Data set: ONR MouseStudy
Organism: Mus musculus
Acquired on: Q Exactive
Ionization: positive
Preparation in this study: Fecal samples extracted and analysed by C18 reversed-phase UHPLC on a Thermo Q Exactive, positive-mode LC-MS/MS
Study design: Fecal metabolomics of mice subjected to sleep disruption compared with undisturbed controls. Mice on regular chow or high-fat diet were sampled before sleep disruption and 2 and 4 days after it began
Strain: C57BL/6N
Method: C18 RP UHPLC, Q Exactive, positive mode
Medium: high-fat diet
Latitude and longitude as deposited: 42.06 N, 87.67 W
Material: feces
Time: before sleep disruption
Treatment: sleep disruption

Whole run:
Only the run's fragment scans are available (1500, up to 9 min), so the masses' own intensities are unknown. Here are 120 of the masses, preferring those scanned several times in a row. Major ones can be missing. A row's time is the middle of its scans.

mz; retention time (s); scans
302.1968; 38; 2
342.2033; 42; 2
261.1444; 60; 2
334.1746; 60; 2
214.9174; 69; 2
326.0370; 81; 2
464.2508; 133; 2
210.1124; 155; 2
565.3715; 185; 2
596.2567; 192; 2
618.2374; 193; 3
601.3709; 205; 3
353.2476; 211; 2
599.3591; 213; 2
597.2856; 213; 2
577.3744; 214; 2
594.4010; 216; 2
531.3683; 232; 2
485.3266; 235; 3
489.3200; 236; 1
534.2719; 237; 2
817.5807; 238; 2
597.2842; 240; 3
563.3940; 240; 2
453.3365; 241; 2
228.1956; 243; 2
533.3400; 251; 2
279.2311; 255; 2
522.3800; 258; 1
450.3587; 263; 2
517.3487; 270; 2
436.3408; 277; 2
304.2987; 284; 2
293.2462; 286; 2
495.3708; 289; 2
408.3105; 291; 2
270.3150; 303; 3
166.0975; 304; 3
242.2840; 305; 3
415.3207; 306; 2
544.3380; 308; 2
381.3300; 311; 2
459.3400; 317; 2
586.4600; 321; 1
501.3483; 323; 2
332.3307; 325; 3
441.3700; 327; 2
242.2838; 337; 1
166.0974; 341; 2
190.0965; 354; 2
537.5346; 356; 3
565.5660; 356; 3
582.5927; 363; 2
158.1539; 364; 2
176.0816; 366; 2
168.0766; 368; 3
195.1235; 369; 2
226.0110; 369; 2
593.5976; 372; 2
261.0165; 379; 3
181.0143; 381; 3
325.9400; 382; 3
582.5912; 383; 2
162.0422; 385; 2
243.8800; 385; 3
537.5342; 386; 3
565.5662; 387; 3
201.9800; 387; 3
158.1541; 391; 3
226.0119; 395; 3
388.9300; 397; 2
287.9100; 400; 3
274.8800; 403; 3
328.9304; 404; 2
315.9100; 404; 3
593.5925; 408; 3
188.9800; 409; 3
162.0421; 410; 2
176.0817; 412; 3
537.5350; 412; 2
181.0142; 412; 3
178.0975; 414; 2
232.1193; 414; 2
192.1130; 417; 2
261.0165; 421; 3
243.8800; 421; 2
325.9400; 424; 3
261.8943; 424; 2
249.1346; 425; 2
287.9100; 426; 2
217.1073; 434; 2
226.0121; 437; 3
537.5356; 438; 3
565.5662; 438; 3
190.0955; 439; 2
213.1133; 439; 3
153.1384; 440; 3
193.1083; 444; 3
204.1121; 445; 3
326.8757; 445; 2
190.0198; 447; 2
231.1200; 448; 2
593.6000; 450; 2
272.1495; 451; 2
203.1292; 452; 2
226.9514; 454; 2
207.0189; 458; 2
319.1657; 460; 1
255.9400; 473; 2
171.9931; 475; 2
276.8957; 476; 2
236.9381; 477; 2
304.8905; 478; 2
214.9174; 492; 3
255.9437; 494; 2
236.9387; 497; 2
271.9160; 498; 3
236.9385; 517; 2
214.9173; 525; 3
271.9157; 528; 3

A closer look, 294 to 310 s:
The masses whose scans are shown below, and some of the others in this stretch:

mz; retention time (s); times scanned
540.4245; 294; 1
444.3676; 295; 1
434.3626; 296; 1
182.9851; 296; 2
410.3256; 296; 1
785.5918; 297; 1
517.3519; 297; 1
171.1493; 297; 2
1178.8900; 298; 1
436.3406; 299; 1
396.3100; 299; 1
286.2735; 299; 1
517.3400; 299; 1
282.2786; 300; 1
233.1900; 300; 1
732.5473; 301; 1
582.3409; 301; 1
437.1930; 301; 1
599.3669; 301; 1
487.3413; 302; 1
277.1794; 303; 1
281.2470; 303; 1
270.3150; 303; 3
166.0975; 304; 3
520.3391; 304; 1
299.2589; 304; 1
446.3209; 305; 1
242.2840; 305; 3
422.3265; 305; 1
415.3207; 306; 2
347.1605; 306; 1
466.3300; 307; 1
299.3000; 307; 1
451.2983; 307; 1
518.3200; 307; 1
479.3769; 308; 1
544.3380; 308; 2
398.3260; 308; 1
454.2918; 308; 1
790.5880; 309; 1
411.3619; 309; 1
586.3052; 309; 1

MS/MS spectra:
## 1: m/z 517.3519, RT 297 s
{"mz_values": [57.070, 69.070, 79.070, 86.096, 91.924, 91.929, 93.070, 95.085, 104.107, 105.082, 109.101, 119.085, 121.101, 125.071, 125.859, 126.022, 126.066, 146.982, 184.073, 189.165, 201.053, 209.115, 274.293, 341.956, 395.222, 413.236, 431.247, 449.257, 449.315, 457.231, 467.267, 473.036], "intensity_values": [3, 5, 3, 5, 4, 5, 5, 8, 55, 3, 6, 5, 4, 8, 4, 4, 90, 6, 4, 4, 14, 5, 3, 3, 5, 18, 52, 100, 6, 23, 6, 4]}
Low-mass fragments fit 119.085 C9H11+, 109.101 C8H13+, 104.107 C5H14NO+, 95.085 C7H11+, 93.070 C7H9+, 86.096 C5H12N+. Possible markers: 104.107 (choline).

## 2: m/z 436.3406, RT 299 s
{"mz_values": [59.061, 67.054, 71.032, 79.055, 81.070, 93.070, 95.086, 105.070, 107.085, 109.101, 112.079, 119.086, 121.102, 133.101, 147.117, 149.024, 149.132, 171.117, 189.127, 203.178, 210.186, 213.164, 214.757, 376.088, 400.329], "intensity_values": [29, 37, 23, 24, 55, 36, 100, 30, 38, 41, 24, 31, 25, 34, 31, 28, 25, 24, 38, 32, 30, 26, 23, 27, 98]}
[M+H]+ of C26H45NO4; best candidate, uncertain: N-(3,12-Dihydroxycholan-24-yl)glycine, CC(CCCNCC(=O)O)C1CCC2C3CCC4CC(O)CCC4(C)C3CC(O)C12C. Class: Steroids and steroid derivatives.
Ranked candidates:
  N-(3,12-Dihydroxycholan-24-yl)glycine, CC(CCCNCC(=O)O)C1CCC2C3CCC4CC(O)CCC4(C)C3CC(O)C12C as [M+H]+, p=54%
  Maxacalcitol, C=C1C(=CC=C2CCCC3(C)C2CCC3C(C)OCCC(C)(C)O)CC(O)CC1O as [M+NH4]+, p=4%
  other, p=42%
Peaks:
  213.164 C16H21+
  210.186 C13H24NO+
  203.178 C15H23+
  189.127 C13H17O+
  171.117 C13H15+
  149.132 C11H17+
  149.024 C8H5O3+
  147.117 C11H15+
  133.101 C10H13+
  121.102 C9H13+
  119.086 C9H11+
  109.101 C8H13+
  107.085 C8H11+
  105.070 C8H9+
  95.086 C7H11+
  93.070 C7H9+
  81.070 C6H9+
  79.055 C6H7+
  67.054 C5H7+

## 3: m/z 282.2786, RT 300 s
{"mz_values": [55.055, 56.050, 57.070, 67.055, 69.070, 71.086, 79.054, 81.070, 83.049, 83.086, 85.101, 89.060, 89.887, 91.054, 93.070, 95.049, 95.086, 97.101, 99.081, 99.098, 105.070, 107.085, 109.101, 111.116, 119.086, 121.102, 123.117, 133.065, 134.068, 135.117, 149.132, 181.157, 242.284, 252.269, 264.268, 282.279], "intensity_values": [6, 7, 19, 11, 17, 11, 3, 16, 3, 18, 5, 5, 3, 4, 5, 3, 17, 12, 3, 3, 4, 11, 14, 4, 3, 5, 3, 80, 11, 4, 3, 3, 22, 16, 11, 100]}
Ion C18H36NO+, likely [M+H]+ of C18H35NO; structure open.
Peaks:
  282.279 C18H36NO+ (precursor)
  264.268 C18H34N+ loss of H2O
  252.269 C17H34N+ loss of CH2O
  135.117 C10H15+
  121.102 C9H13+
  111.116 C8H15+
  109.101 C8H13+
  107.085 C8H11+
  105.070 C8H9+
  99.081 C6H11O+
  97.101 C7H13+
  95.086 C7H11+
  93.070 C7H9+
  91.054 C7H7+
  85.101 C6H13+
  83.086 C6H11+
  81.070 C6H9+
  79.054 C6H7+
  71.086 C5H11+
  69.070 C5H9+
  67.055 C5H7+
  57.070 C4H9+
  56.050 C3H6N+
  55.055 C4H7+

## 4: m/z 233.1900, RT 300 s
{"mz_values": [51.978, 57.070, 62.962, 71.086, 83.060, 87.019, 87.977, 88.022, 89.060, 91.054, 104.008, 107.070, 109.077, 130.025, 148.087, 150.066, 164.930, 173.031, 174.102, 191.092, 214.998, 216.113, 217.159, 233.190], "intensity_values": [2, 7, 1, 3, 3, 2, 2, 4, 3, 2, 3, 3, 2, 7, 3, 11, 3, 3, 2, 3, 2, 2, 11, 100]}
Tentative composition C16H25O+. This spectrum alone may not be enough to confirm it.

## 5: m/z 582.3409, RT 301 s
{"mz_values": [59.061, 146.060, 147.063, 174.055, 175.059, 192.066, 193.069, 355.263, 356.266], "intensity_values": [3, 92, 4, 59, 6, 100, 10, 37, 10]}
Ion C34H48NO7+, likely [M+H]+ of C34H47NO7; structure open. Class: Steroids and steroid derivatives. A better scan would help confirm this.
Ranked candidates for C34H47NO7 [M+H]+:
  CC(CCC(=O)O)C1CCC2C3C(O)CC4CC(OC(=O)CC5C(=O)Nc6ccccc65)CCC4(C)C3CC(O)C12C (in silico), p=15%
  other, p=85%
Peaks:
  355.263 C24H35O2+
  192.066 C10H10NO3+
  174.055 C10H8NO2+
  146.060 C9H8NO+

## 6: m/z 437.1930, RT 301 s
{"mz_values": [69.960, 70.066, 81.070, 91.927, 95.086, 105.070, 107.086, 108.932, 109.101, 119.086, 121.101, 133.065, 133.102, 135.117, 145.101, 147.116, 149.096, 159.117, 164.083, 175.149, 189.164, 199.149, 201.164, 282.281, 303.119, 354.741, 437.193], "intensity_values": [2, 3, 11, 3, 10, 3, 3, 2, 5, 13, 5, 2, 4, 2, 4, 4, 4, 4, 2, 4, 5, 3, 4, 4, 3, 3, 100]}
Low-mass fragments fit 159.117 C12H15+, 145.101 C11H13+, 135.117 C10H15+, 133.102 C10H13+, 121.101 C9H13+, 119.086 C9H11+, 109.101 C8H13+, 107.086 C8H11+, 105.070 C8H9+, 95.086 C7H11+, 81.070 C6H9+, 70.066 C4H8N+. Possible markers: 70.066 (proline immonium).

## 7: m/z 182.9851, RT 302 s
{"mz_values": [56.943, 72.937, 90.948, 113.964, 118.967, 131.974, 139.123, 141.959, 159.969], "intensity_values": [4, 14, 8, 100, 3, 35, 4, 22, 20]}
Likely inorganic or metal-containing ion.

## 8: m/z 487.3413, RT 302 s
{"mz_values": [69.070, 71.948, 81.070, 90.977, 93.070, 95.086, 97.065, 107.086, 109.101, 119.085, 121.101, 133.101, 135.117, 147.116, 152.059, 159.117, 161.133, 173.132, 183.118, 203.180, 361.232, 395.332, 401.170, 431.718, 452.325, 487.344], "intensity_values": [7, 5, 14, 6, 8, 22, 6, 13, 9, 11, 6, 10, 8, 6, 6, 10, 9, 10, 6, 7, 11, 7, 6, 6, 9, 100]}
Ion C30H47O5+, likely [M+H]+ of C30H46O5; structure open.
Ranked candidates for C30H46O5 [M+H]+:
  Quillaic acid, CC1(C)CCC2(C(=O)O)C(O)CC3(C)C(=CCC4C5(C)CCC(O)C(C)(C=O)C5CCC43C)C2C1, p=20%
  Celastolide, CC1C(=O)OC2OCCC3C4(C)CCC5(C)C6CC(C)(C(=O)O)CCC6(C)CCC5(C)C4CCC213, p=4%
  1-oxo-3beta,23-dihydroxyolean-12-en-28-oic acid, CC1(C)CCC2(C(=O)O)CCC3(C)C(=CCC4C5(C)C(=O)CC(O)C(C)(CO)C5CCC43C)C2C1, p=3%
  other, p=73%
Peaks:
  487.344 C30H47O5+ (precursor)
  452.325 C30H44O3+•
  395.332 C28H43O+ loss of C2H4O4
  203.180 C15H23+
  183.118 C14H15+
  173.132 C13H17+
  161.133 C12H17+
  159.117 C12H15+
  147.116 C11H15+
  135.117 C10H15+
  133.101 C10H13+
  121.101 C9H13+
  119.085 C9H11+
  109.101 C8H13+
  107.086 C8H11+
  97.065 C6H9O+
  95.086 C7H11+
  93.070 C7H9+
  81.070 C6H9+
  69.070 C5H9+

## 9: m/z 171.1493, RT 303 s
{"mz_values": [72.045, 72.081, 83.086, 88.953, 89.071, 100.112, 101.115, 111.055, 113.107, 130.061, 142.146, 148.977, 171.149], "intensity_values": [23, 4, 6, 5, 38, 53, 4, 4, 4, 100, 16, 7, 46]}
Ion C9H19N2O+, likely [M+H]+ of C9H18N2O; structure open.
Peaks:
  171.149 C9H19N2O+ (precursor)
  100.112 C6H14N+ loss of C3H5NO
  89.071 C3H9N2O+ loss of C6H10
  83.086 C6H11+ loss of C3H8N2O
  72.045 C3H6NO+ loss of C6H13N

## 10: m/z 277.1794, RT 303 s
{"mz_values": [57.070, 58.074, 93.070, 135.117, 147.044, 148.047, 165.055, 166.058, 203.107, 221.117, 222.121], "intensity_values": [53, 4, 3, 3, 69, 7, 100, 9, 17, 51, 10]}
Likely 3,5-Di-tert-butyl-4-hydroxycinnamic acid, (E)-, CC(C)(C)c1cc(C=CC(=O)O)cc(C(C)(C)C)c1O (C17H24O3, [M+H]+). Class: Cinnamic acids and derivatives.
Ranked candidates for C17H24O3 [M+H]+:
  3,5-Di-tert-butyl-4-hydroxycinnamic acid, (E)-, CC(C)(C)c1cc(C=CC(=O)O)cc(C(C)(C)C)c1O, p=71%
  6,8-ditert-butyl-2-hydroxy-2,3-dihydrochromen-4-one, CC(C)(C)c1cc2c(c(C(C)(C)C)c1)OC(O)CC2=O, p=4%
  other, p=25%
Peaks:
  221.117 C13H17O3+ (piece *c1cc(C=CC(=O)O)cc(C(C)(C)C)c1O)
  203.107 C13H15O2+ loss of C4H10O
  165.055 C9H9O3+
  147.044 C9H7O2+ coumaroyl acylium
  57.070 C4H9+ (piece *C(C)(C)C)

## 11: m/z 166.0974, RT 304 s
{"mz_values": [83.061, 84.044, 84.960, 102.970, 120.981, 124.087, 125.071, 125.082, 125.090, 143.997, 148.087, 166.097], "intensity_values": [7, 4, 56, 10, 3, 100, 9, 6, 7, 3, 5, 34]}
Ion C8H12N3O+, likely [M+H]+ of C8H11N3O; structure open.
Ranked candidates for C8H11N3O [M+H]+:
  N-(2,4-diaminophenyl)acetamide, CC(=O)Nc1ccc(N)cc1N, p=8%
  CC(=O)Nc1cnc(C)nc1C (in silico), p=5%
  N-(2,5-dimethylpyrimidin-4-yl)acetamide, CC(=O)Nc1nc(C)ncc1C (in silico), p=3%
  other, p=84%
Peaks:
  166.097 C8H12N3O+ (precursor)
  148.087 C8H10N3+ loss of H2O
  125.071 C6H9N2O+ loss of C2H3N
  124.087 C6H10N3+ loss of C2H2O
  83.061 C4H7N2+ loss of C4H5NO

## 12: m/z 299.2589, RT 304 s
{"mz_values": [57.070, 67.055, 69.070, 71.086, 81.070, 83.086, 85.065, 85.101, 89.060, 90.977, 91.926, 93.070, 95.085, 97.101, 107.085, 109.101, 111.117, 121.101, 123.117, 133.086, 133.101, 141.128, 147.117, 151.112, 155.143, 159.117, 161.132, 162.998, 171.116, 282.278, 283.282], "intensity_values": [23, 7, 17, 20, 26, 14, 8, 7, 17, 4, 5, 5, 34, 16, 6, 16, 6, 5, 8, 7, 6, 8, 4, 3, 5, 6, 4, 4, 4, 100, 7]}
Ion C18H35O3+, likely [M+H]+ of C18H34O3; structure open.
Ranked candidates for C18H34O3 [M+H]+:
  FA 18:1+1O, CCCCCCCCC1OC1CCCCCCCC(=O)O, p=8%
  other, p=92%
Peaks:
  161.132 C12H17+
  159.117 C12H15+
  155.143 C10H19O+
  141.128 C9H17O+
  133.101 C10H13+
  123.117 C9H15+
  121.101 C9H13+
  111.117 C8H15+
  109.101 C8H13+
  107.085 C8H11+
  97.101 C7H13+
  95.085 C7H11+
  93.070 C7H9+
  85.101 C6H13+
  85.065 C5H9O+
  83.086 C6H11+
  81.070 C6H9+
  71.086 C5H11+
  69.070 C5H9+
  67.055 C5H7+
  57.070 C4H9+

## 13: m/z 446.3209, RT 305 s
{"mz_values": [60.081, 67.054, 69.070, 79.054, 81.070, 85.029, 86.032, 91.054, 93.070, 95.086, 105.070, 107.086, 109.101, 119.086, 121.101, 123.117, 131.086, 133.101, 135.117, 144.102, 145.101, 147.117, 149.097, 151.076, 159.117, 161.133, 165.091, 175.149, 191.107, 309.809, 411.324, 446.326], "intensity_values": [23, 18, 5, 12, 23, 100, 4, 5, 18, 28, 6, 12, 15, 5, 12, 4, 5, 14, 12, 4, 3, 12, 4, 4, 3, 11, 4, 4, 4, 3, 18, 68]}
Low-mass fragments fit 161.133 C12H17+, 147.117 C11H15+, 135.117 C10H15+, 133.101 C10H13+, 131.086 C10H11+, 121.101 C9H13+, 119.086 C9H11+, 109.101 C8H13+, 107.086 C8H11+, 105.070 C8H9+, 95.086 C7H11+, 93.070 C7H9+, 85.029 C4H5O2+, 81.070 C6H9+, 79.054 C6H7+, 69.070 C5H9+, 67.054 C5H7+, 60.081 C3H10N+. Possible markers: 85.029 (the acylcarnitine marker).

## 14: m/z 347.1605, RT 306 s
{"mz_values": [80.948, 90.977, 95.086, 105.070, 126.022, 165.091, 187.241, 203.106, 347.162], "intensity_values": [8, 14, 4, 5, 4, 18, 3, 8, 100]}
Low-mass fragments fit 105.070 C8H9+, 95.086 C7H11+.

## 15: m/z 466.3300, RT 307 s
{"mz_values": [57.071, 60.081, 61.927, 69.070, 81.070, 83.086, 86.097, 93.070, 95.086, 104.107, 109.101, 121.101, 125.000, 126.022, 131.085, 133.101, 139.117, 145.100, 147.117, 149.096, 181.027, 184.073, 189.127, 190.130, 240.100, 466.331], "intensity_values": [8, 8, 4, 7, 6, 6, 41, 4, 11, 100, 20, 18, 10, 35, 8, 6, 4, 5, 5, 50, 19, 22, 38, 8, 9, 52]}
A weak lead: LPC O-15:1, C23H48NO6P, [M+H]+.
Peaks:
  466.331 C23H49NO6P+ (precursor)
  189.127 C13H17O+
  184.073 C5H15NO4P+
  181.027 C5H10O5P+
  149.096 C10H13O+
  147.117 C11H15+
  145.100 C11H13+
  133.101 C10H13+
  131.085 C10H11+
  125.000 C2H6O4P+
  121.101 C9H13+
  109.101 C8H13+
  104.107 C5H14NO+
  95.086 C7H11+
  93.070 C7H9+
  86.097 C5H12N+
  83.086 C6H11+
  81.070 C6H9+
  69.070 C5H9+
  60.081 C3H10N+
  57.071 C4H9+

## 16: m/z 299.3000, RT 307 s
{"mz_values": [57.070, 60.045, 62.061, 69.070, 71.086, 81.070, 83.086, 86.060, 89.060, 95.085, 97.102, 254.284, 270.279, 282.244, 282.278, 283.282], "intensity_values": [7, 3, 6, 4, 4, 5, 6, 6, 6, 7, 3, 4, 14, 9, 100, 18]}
Low-mass fragments fit 95.085 C7H11+, 89.060 C4H9O2+, 86.060 C4H8NO+, 83.086 C6H11+, 62.061 C2H8NO+, 57.070 C4H9+.

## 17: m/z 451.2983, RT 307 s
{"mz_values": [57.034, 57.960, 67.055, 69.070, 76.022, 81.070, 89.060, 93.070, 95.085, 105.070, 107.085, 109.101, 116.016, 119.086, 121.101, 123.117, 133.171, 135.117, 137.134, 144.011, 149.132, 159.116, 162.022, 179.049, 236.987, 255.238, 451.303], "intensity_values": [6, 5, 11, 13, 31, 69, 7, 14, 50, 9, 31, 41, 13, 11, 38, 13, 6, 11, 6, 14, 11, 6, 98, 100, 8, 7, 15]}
Ion C25H43N2O3S+, likely [M+H]+ of C25H42N2O3S; structure open. Class: Carboxylic acids and derivatives.
Ranked candidates for C25H42N2O3S [M+H]+:
  S-[(2E,6E,10E)-geranylgeranyl]-cysteinylglycine, CC(C)=CCCC(C)=CCCC(C)=CCCC(C)=CCSCC(N)C(=O)NCC(=O)O, p=47%
  other, p=53%
Peaks:
  451.303 C25H43N2O3S+ (precursor)
  162.022 C5H8NO3S+
  159.116 C12H15+
  149.132 C11H17+
  144.011 C5H6NO2S+
  137.134 C10H17+
  135.117 C10H15+
  123.117 C9H15+
  121.101 C9H13+
  119.086 C9H11+
  116.016 C4H6NOS+
  109.101 C8H13+
  107.085 C8H11+
  105.070 C8H9+
  95.085 C7H11+
  93.070 C7H9+
  81.070 C6H9+
  76.022 C2H6NS+
  69.070 C5H9+
  67.055 C5H7+
  57.034 C3H5O+

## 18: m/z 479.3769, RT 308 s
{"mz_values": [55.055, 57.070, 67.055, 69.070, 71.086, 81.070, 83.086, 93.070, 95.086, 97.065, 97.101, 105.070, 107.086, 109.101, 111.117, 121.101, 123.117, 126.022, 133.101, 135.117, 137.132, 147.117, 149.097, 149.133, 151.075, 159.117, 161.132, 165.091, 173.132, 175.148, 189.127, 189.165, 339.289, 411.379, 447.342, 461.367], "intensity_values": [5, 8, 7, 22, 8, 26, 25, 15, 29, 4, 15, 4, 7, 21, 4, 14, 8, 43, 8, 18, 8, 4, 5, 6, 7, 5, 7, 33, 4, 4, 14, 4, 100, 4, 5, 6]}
Low-mass fragments fit 161.132 C12H17+, 149.133 C11H17+, 149.097 C10H13O+, 137.132 C10H17+, 135.117 C10H15+, 133.101 C10H13+, 123.117 C9H15+, 121.101 C9H13+, 109.101 C8H13+, 107.086 C8H11+, 97.101 C7H13+, 95.086 C7H11+, 93.070 C7H9+, 83.086 C6H11+, 81.070 C6H9+, 71.086 C5H11+, 69.070 C5H9+, 67.055 C5H7+, 57.070 C4H9+, 55.055 C4H7+.

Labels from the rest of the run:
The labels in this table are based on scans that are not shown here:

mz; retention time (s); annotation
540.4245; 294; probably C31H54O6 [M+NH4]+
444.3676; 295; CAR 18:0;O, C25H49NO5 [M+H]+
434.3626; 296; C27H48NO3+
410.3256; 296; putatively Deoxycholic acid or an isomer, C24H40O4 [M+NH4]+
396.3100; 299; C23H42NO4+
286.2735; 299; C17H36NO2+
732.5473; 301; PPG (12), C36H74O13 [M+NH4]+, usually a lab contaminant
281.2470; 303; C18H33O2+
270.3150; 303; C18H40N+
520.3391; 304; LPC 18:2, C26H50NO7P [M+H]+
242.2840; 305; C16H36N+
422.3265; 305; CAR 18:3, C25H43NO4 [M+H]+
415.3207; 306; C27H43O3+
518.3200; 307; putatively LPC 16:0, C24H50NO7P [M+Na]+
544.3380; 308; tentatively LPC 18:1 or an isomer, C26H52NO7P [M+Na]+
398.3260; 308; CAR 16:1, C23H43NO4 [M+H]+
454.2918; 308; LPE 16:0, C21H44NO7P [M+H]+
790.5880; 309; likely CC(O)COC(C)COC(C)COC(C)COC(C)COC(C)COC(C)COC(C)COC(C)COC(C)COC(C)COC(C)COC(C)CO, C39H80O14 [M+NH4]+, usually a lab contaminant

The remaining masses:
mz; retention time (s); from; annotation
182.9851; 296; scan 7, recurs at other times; probably an inorganic or metal-containing ion (perhaps background, or a peak's tail)
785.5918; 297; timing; probably [2M+H]+ of the molecule that gives 410.3256 (putatively Deoxycholic acid or an isomer)
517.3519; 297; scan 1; not assigned
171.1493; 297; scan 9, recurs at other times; probably C9H18N2O [M+H]+ (perhaps background, or a peak's tail)
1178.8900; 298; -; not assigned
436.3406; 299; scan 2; tentatively N-(3,12-Dihydroxycholan-24-yl)glycine, C26H45NO4 [M+H]+
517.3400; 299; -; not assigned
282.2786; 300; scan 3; probably C18H35NO [M+H]+
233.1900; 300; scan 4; tentatively C16H25O+
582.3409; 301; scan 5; probably C34H47NO7 [M+H]+
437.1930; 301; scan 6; not assigned
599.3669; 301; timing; probably [M+NH4]+ of the molecule that gives 582.3409 (C34H47NO7)
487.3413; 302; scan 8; probably C30H46O5 [M+H]+
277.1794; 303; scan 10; likely 3,5-Di-tert-butyl-4-hydroxycinnamic acid, (E)-, C17H24O3 [M+H]+, usually a lab contaminant
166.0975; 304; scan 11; probably C8H11N3O [M+H]+
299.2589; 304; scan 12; probably C18H34O3 [M+H]+
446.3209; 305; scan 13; not assigned
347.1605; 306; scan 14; not assigned
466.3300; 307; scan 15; tentatively LPC O-15:1, C23H48NO6P [M+H]+
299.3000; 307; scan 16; not assigned
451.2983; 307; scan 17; probably C25H42N2O3S [M+H]+
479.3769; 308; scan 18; not assigned
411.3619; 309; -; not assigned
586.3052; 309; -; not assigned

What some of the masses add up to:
- At 296 s, 2 masses probably come from one molecule, putatively Deoxycholic acid or an isomer (C24H40O4): 410.3256 [M+NH4]+ and 785.5918 [2M+H]+.
- At 301 s, 2 masses probably come from one molecule, C34H47NO7: 582.3409 [M+H]+ and 599.3669 [M+NH4]+.